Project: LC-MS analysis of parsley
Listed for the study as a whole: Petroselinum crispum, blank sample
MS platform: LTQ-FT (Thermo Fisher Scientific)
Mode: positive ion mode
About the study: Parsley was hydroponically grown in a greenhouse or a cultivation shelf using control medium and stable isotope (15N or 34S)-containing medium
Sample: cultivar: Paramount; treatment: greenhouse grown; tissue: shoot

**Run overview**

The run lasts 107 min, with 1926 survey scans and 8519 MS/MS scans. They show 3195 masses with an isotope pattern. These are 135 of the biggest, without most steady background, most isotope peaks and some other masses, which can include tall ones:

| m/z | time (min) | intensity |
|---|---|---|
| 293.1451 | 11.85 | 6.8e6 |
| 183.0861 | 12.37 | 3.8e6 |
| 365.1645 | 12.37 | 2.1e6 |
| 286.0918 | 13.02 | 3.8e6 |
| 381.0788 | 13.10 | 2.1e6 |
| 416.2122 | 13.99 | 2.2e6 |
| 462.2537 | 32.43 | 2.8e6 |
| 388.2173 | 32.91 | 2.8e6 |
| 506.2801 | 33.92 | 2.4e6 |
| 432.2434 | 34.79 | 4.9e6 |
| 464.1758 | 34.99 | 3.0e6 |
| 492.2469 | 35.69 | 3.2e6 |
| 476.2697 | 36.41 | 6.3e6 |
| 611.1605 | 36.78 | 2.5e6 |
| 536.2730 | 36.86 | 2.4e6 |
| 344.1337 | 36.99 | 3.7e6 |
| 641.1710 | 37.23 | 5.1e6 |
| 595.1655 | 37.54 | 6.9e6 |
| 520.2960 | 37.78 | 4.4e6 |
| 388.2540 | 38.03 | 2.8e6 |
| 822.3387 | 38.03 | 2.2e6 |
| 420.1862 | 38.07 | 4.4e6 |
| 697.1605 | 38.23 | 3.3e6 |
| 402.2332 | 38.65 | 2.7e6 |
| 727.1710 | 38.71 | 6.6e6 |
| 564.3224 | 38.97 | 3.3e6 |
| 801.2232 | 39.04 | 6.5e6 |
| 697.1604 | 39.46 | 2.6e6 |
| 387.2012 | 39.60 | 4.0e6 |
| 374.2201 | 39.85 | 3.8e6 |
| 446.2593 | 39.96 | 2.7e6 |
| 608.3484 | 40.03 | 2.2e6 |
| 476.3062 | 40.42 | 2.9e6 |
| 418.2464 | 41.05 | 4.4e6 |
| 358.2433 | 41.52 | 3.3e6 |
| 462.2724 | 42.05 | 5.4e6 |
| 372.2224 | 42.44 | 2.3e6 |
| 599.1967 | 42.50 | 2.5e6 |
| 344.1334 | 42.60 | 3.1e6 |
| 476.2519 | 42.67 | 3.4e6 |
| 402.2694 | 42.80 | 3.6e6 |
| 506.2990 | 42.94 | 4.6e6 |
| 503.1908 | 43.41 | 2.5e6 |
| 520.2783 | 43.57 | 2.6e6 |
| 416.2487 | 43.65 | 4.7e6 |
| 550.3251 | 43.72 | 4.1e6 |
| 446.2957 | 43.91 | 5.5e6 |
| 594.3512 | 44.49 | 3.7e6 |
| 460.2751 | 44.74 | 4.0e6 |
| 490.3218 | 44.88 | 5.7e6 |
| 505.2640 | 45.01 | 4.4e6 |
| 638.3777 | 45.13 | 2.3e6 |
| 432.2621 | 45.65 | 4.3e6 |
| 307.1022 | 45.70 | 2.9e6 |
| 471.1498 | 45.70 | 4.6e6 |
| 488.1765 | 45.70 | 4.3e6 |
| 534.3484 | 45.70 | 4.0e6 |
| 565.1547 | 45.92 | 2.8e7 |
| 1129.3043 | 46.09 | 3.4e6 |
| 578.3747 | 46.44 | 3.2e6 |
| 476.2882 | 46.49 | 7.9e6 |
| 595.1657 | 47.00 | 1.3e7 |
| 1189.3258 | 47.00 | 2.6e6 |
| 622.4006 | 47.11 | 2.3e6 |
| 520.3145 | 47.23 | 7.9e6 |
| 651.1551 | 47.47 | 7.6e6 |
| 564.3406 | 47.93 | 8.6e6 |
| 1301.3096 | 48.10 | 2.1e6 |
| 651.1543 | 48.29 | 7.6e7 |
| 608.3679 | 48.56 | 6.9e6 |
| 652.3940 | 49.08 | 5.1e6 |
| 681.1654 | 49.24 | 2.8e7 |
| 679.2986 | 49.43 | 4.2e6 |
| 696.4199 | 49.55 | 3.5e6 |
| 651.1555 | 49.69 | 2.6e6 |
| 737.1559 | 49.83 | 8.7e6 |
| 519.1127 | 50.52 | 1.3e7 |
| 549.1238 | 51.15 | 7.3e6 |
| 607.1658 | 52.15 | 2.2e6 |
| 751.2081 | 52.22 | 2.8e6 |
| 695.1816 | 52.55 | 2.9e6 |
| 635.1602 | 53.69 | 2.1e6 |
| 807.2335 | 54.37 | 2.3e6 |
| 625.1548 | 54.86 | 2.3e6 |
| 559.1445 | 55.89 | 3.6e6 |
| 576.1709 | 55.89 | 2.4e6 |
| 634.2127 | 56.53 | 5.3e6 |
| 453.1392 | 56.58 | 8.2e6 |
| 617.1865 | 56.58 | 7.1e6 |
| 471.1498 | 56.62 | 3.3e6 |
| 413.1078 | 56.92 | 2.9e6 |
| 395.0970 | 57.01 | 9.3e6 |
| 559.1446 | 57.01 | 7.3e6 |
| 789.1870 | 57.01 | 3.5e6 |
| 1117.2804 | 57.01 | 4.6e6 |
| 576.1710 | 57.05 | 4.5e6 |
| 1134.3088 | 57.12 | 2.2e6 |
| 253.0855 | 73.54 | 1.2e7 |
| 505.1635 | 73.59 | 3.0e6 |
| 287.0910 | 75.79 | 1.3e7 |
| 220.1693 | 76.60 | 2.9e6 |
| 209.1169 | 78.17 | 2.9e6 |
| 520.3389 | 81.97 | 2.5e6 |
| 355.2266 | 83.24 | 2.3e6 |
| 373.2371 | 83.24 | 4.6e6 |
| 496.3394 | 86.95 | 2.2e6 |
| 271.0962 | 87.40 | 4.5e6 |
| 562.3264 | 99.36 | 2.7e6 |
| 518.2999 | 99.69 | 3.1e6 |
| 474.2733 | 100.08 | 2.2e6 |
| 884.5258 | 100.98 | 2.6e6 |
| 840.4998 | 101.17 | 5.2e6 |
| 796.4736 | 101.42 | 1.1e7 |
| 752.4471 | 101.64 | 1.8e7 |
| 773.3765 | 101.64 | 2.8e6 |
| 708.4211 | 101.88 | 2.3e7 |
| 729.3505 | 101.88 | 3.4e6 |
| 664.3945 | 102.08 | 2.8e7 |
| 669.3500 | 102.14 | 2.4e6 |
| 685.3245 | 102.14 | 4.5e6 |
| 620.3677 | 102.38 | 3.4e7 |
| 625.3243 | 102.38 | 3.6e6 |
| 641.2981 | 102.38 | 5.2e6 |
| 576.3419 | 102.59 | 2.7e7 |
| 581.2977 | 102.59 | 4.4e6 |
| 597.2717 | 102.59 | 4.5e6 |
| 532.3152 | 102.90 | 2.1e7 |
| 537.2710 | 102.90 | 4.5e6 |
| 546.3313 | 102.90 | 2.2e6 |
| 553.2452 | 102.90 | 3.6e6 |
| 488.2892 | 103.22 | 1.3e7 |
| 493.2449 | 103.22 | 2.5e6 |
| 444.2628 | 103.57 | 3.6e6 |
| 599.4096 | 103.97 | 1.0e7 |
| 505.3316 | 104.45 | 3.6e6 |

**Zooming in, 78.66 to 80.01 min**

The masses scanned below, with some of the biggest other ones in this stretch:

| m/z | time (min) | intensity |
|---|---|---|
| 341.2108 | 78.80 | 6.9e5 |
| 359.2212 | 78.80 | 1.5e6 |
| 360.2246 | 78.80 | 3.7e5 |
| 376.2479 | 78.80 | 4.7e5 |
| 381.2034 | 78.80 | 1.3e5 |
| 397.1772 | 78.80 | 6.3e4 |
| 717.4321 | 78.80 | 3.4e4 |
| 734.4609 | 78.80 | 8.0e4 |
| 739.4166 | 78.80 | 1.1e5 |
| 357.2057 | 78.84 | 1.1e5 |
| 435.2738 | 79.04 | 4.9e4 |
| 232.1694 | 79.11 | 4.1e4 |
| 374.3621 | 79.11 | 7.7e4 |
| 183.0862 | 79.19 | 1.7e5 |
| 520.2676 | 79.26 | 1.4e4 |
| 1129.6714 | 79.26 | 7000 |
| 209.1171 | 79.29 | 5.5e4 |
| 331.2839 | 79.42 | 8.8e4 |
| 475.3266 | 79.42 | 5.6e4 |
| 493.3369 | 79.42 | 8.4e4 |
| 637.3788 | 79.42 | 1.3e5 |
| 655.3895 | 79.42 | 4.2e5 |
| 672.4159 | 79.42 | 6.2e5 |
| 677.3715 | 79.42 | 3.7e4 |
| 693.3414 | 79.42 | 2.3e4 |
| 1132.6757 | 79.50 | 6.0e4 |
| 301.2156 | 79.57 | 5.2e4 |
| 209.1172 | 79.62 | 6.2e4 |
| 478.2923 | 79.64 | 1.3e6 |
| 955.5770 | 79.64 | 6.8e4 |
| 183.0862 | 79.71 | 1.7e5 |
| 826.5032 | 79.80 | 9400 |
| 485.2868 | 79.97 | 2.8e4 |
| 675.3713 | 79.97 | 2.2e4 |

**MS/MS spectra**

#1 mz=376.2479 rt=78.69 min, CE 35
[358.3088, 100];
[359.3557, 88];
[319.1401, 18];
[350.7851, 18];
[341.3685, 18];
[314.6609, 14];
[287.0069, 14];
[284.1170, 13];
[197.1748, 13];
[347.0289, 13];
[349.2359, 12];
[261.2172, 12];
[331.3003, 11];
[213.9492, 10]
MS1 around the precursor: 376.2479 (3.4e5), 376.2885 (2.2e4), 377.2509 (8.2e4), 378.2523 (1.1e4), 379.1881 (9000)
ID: Best ion formula, uncertain: C22H34NO4+. This ion alone may not settle the call. Much of the strong signal is not assigned to this ion.

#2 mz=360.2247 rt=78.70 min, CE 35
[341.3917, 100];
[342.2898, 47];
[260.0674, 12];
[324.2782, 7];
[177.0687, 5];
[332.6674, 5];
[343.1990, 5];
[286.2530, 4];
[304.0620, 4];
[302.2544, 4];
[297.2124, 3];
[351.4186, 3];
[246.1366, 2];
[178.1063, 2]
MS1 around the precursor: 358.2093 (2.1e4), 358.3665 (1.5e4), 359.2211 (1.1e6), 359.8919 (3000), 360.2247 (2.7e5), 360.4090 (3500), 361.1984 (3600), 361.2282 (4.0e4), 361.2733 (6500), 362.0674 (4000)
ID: Best ion formula, uncertain: C22H31O4+. What was isolated is the M+1 isotope of that ion.

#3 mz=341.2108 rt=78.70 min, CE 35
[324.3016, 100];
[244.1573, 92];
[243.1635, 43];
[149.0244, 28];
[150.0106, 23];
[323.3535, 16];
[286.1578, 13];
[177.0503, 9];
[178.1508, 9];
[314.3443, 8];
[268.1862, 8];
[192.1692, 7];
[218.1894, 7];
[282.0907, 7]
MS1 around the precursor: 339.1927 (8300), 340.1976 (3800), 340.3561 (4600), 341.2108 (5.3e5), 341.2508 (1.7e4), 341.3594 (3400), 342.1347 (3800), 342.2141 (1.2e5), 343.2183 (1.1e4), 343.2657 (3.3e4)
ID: Best ion formula, uncertain: C22H29O3+. This ion alone may not settle the call. Much of the strong signal is not assigned to this ion.

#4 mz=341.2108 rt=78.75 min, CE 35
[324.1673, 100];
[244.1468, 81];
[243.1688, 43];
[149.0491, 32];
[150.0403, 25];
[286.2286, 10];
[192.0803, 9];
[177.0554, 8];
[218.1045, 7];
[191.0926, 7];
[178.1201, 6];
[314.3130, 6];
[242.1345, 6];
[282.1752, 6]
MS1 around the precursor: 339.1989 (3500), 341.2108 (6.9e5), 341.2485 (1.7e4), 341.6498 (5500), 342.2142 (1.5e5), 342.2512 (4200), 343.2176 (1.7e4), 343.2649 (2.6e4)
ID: Best ion formula, uncertain: C22H29O3+. This ion alone may not settle the call. Much of the strong signal is not assigned to this ion.

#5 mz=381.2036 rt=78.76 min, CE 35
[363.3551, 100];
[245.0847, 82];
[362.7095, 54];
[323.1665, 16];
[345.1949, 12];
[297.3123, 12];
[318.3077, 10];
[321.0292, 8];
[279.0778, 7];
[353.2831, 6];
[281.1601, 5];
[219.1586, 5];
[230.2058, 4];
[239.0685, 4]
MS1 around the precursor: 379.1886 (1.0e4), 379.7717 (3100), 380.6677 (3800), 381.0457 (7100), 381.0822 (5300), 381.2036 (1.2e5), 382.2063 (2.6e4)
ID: Appears at about the same time as scan 1, and together they fit one molecule, C22H30O4, as [M+NH4]+ there and [M+Na]+ here. So this ion is probably C22H30NaO4+.

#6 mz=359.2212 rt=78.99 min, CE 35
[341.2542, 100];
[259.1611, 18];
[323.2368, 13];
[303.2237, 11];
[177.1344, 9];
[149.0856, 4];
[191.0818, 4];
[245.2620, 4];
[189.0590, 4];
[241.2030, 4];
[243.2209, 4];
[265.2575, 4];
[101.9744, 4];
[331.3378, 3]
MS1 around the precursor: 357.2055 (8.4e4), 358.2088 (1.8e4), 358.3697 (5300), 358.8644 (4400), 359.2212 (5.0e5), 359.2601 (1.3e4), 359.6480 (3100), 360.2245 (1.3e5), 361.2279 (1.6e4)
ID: Best ion formula, uncertain: C22H31O4+. A better scan would help confirm this. Much of the strong signal is not assigned to this ion.

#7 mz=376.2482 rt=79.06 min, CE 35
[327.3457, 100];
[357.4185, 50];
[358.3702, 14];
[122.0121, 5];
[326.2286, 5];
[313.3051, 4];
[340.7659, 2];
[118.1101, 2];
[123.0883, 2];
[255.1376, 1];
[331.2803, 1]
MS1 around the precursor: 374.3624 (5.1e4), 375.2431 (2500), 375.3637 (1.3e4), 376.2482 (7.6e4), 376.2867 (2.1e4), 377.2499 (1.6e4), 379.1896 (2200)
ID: Best ion formula, uncertain: C22H34NO4+. This ion alone may not settle the call. Much of the strong signal is not assigned to this ion.

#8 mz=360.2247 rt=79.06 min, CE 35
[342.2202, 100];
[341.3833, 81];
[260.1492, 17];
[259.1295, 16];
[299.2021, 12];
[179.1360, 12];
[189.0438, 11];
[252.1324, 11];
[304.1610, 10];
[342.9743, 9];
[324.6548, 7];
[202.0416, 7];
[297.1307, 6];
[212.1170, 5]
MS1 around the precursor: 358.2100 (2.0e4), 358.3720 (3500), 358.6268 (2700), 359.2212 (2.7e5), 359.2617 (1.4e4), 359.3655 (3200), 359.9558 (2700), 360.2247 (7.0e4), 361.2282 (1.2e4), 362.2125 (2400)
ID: Best ion formula, uncertain: C22H31O4+. What was isolated is the M+1 isotope of that ion.

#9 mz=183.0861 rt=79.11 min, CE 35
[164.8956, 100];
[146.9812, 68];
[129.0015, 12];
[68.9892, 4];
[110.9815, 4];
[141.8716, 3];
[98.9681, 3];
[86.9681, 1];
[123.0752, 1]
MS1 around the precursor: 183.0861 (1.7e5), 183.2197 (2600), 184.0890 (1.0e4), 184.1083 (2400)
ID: Best ion formula, uncertain: C6H15O6+. Much of the strong signal is not assigned to this ion.

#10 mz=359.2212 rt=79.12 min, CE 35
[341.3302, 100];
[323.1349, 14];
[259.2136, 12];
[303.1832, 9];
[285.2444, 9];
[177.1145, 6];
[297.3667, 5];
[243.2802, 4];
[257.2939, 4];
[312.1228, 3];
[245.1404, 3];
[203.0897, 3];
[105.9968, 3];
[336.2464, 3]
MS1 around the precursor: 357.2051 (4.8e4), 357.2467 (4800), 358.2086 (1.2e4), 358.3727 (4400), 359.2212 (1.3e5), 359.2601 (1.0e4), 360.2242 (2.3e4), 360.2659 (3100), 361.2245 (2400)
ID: Best ion formula, uncertain: C22H31O4+. A better scan would help confirm this. Much of the strong signal is not assigned to this ion.

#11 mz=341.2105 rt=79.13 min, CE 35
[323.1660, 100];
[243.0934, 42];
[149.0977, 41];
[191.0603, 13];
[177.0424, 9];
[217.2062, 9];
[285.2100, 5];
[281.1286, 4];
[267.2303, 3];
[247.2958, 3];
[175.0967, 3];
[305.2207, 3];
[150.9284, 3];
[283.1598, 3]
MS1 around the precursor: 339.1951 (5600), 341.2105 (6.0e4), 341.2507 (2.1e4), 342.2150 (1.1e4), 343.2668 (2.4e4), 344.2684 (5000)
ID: Best ion formula, uncertain: C22H29O3+. This ion alone may not settle the call. Much of the strong signal is not assigned to this ion.

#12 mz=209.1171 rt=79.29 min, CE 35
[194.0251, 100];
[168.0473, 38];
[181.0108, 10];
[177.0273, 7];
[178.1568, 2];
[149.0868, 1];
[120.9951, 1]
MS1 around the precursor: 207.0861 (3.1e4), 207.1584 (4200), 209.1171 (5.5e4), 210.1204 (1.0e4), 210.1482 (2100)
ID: Best ion formula, uncertain: C12H17O3+. Much of the strong signal is not assigned to this ion.

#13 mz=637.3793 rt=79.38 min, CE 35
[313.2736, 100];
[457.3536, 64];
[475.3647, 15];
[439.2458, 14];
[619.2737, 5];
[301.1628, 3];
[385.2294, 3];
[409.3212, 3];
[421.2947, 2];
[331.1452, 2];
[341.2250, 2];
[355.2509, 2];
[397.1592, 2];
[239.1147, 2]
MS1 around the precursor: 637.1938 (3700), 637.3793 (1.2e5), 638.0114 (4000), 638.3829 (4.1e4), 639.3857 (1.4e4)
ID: Best ion formula, uncertain: C31H57O13+.
Peaks:
313.2736: C19H37O3+
457.3536: C26H49O6+ loss of C5H8O7
475.3647: C26H51O7+ loss of C5H6O6
Possible structures for C31H56O13 [M+H]+ (probability):
COC(=O)CCCCCCCC=CCCCCCCC(C)OC1OC(CO)C(O)C(O)C1OC1OC(CO)C(O)C(O)C1O 0.17
COC(=O)CCCCCCCC=CCCCCCCCCOC1OC(CO)C(O)C(O)C1OC1OC(CO)C(O)C(O)C1O 0.12
something else 0.71

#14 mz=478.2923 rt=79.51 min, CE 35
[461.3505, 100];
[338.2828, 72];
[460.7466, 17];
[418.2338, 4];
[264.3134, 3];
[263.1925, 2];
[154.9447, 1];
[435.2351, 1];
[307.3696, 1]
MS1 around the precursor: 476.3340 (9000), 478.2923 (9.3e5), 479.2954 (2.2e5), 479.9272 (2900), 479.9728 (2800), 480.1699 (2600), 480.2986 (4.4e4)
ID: Best ion formula, uncertain: C23H45NO7P+. Much of the strong signal is not assigned to this ion.

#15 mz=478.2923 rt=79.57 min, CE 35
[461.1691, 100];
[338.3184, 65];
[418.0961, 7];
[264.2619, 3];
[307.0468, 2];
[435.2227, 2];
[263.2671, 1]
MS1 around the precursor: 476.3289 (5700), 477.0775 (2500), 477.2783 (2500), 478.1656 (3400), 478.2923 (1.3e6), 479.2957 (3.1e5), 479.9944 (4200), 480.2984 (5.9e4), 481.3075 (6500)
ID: Best ion formula, uncertain: C23H45NO7P+. A better scan would help confirm this. Much of the strong signal is not assigned to this ion.

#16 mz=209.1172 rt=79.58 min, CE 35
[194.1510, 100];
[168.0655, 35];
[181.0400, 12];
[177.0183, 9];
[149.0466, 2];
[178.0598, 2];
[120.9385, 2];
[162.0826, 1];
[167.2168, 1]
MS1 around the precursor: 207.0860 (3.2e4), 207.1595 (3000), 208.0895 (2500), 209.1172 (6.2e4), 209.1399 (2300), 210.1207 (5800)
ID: Best ion formula, uncertain: C12H17O3+. Much of the strong signal is not assigned to this ion.

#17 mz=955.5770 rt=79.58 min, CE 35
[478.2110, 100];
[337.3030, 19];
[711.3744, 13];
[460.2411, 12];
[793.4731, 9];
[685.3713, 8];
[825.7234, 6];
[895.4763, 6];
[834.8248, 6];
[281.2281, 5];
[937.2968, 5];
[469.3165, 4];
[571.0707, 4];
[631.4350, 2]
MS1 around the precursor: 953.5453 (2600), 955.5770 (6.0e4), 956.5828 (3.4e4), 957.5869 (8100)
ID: A weak lead: LPE 18:2, C23H44NO7P, [2M+H]+. This ion alone may not settle the call.
Peaks:
793.4731: C35H75N2O13P2+ loss of C11H14O

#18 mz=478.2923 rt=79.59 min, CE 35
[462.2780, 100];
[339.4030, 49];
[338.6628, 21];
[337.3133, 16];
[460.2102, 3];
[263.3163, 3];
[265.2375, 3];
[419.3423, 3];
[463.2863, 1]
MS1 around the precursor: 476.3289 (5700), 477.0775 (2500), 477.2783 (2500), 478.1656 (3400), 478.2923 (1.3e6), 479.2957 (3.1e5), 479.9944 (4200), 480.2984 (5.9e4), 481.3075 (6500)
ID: Best ion formula, uncertain: C23H45NO7P+. A better scan would help confirm this.

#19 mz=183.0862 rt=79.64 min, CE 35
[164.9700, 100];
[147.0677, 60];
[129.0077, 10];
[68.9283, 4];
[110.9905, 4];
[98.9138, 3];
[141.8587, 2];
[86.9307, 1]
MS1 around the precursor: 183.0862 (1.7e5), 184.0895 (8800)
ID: Best ion formula, uncertain: C6H15O6+. Much of the strong signal is not assigned to this ion.

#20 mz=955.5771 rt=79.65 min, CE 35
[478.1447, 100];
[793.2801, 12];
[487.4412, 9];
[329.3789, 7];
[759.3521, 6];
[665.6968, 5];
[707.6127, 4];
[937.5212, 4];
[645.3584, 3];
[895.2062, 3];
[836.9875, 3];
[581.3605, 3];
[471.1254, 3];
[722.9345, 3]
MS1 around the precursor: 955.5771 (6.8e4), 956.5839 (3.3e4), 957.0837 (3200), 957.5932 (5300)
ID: A weak lead: LPE 18:2, C23H44NO7P, [2M+H]+. This ion alone may not settle the call.

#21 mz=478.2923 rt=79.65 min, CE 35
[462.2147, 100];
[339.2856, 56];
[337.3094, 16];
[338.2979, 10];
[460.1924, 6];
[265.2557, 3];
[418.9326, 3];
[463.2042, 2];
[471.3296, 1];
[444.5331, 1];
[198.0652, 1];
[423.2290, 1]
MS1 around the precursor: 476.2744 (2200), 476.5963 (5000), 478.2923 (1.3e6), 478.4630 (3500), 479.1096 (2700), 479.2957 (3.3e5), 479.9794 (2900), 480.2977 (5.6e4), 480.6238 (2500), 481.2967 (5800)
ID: Best ion formula, uncertain: C23H45NO7P+. A better scan would help confirm this. Much of the strong signal is not assigned to this ion.

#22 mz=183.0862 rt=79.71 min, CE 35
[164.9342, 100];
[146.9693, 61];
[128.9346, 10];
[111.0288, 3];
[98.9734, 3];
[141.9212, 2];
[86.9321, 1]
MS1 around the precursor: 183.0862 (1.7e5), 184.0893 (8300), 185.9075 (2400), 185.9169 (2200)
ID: Best ion formula, uncertain: C6H15O6+. Much of the strong signal is not assigned to this ion.

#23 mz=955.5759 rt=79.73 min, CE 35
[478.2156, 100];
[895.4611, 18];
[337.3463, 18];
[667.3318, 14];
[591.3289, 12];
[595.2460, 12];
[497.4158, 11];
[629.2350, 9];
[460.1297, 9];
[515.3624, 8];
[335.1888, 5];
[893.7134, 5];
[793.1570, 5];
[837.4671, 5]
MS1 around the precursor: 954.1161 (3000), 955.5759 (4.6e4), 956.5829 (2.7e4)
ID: Best ion formula, uncertain: C46H89N2O14P2+. This ion alone may not settle the call.

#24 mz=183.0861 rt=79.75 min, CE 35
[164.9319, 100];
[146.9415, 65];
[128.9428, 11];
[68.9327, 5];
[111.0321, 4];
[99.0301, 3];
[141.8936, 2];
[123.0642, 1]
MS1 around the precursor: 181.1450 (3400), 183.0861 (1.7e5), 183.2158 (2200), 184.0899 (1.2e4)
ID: Best ion formula, uncertain: C6H15O6+. A better scan would help confirm this. Much of the strong signal is not assigned to this ion.

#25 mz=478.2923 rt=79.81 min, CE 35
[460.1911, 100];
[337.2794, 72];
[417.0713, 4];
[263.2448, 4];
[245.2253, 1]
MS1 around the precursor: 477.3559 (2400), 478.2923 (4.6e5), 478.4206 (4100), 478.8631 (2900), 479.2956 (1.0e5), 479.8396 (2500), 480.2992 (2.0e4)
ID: Best ion formula, uncertain: C23H45NO7P+. Much of the strong signal is not assigned to this ion.

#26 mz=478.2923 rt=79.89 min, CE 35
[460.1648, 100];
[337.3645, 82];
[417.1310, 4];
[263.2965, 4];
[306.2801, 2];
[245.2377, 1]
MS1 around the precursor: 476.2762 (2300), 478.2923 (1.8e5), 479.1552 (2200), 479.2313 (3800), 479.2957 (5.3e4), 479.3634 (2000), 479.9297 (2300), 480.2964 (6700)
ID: Best ion formula, uncertain: C23H45NO7P+. A better scan would help confirm this. Much of the strong signal is not assigned to this ion.

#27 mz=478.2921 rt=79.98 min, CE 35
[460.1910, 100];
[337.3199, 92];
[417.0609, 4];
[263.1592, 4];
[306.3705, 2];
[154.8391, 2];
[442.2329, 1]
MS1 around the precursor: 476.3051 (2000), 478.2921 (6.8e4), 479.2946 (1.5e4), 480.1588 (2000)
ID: Best ion formula, uncertain: C23H45NO7P+. A better scan would help confirm this. Much of the strong signal is not assigned to this ion.

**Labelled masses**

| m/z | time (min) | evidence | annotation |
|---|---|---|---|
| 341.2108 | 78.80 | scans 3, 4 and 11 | tentatively C22H29O3+ (the spectrum may be mixed) |
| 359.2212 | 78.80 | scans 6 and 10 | tentatively C22H31O4+ (the spectrum may be mixed), which with 381.2034, 397.1772, 739.4166 and 734.4609 fits [M+H]+ of C22H30O4 |
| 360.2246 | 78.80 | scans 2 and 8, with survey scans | probably an isotope peak of 359.2212 |
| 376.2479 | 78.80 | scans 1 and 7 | tentatively C22H34NO4+ (the spectrum may be mixed) |
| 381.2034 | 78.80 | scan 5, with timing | probably [M+Na]+ of the molecule that gives 359.2212 (tentatively C22H30O4) |
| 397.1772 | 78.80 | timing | probably [M+K]+ of the molecule that gives 359.2212 (tentatively C22H30O4) |
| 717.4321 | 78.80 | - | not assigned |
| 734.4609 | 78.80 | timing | probably [2M+NH4]+ of the molecule that gives 359.2212 (tentatively C22H30O4) |
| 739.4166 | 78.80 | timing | probably [2M+Na]+ of the molecule that gives 359.2212 (tentatively C22H30O4) |
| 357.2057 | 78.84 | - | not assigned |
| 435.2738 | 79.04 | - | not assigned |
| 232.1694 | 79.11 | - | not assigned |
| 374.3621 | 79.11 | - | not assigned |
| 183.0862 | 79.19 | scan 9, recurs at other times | tentatively C6H15O6+ (the spectrum may be mixed) (perhaps background, or a peak's tail) |
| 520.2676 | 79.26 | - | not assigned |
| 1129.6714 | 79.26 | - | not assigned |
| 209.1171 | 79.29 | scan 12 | tentatively C12H17O3+ (the spectrum may be mixed) |
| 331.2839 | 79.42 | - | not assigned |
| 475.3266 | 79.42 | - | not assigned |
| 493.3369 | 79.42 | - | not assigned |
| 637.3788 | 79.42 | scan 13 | tentatively C31H57O13+ |
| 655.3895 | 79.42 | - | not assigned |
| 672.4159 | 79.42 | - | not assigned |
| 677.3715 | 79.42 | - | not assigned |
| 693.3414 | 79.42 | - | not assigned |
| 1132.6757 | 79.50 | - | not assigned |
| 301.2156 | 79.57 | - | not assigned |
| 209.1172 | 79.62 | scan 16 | tentatively C12H17O3+ (the spectrum may be mixed) |
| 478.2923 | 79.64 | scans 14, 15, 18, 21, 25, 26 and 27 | tentatively C23H45NO7P+ (the spectrum may be mixed) |
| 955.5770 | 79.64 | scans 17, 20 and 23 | tentatively LPE 18:2, C23H44NO7P [2M+H]+ |
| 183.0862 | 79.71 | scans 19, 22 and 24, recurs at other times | tentatively C6H15O6+ (the spectrum may be mixed) (perhaps background, or a peak's tail) |
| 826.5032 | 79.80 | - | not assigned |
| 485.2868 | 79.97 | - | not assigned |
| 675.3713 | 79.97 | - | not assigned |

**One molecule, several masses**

- At 78.80 min, 5 masses probably come from one molecule, C22H30O4: 359.2212 [M+H]+, 381.2034 [M+Na]+, 397.1772 [M+K]+, 739.4166 [2M+Na]+ and 734.4609 [2M+NH4]+.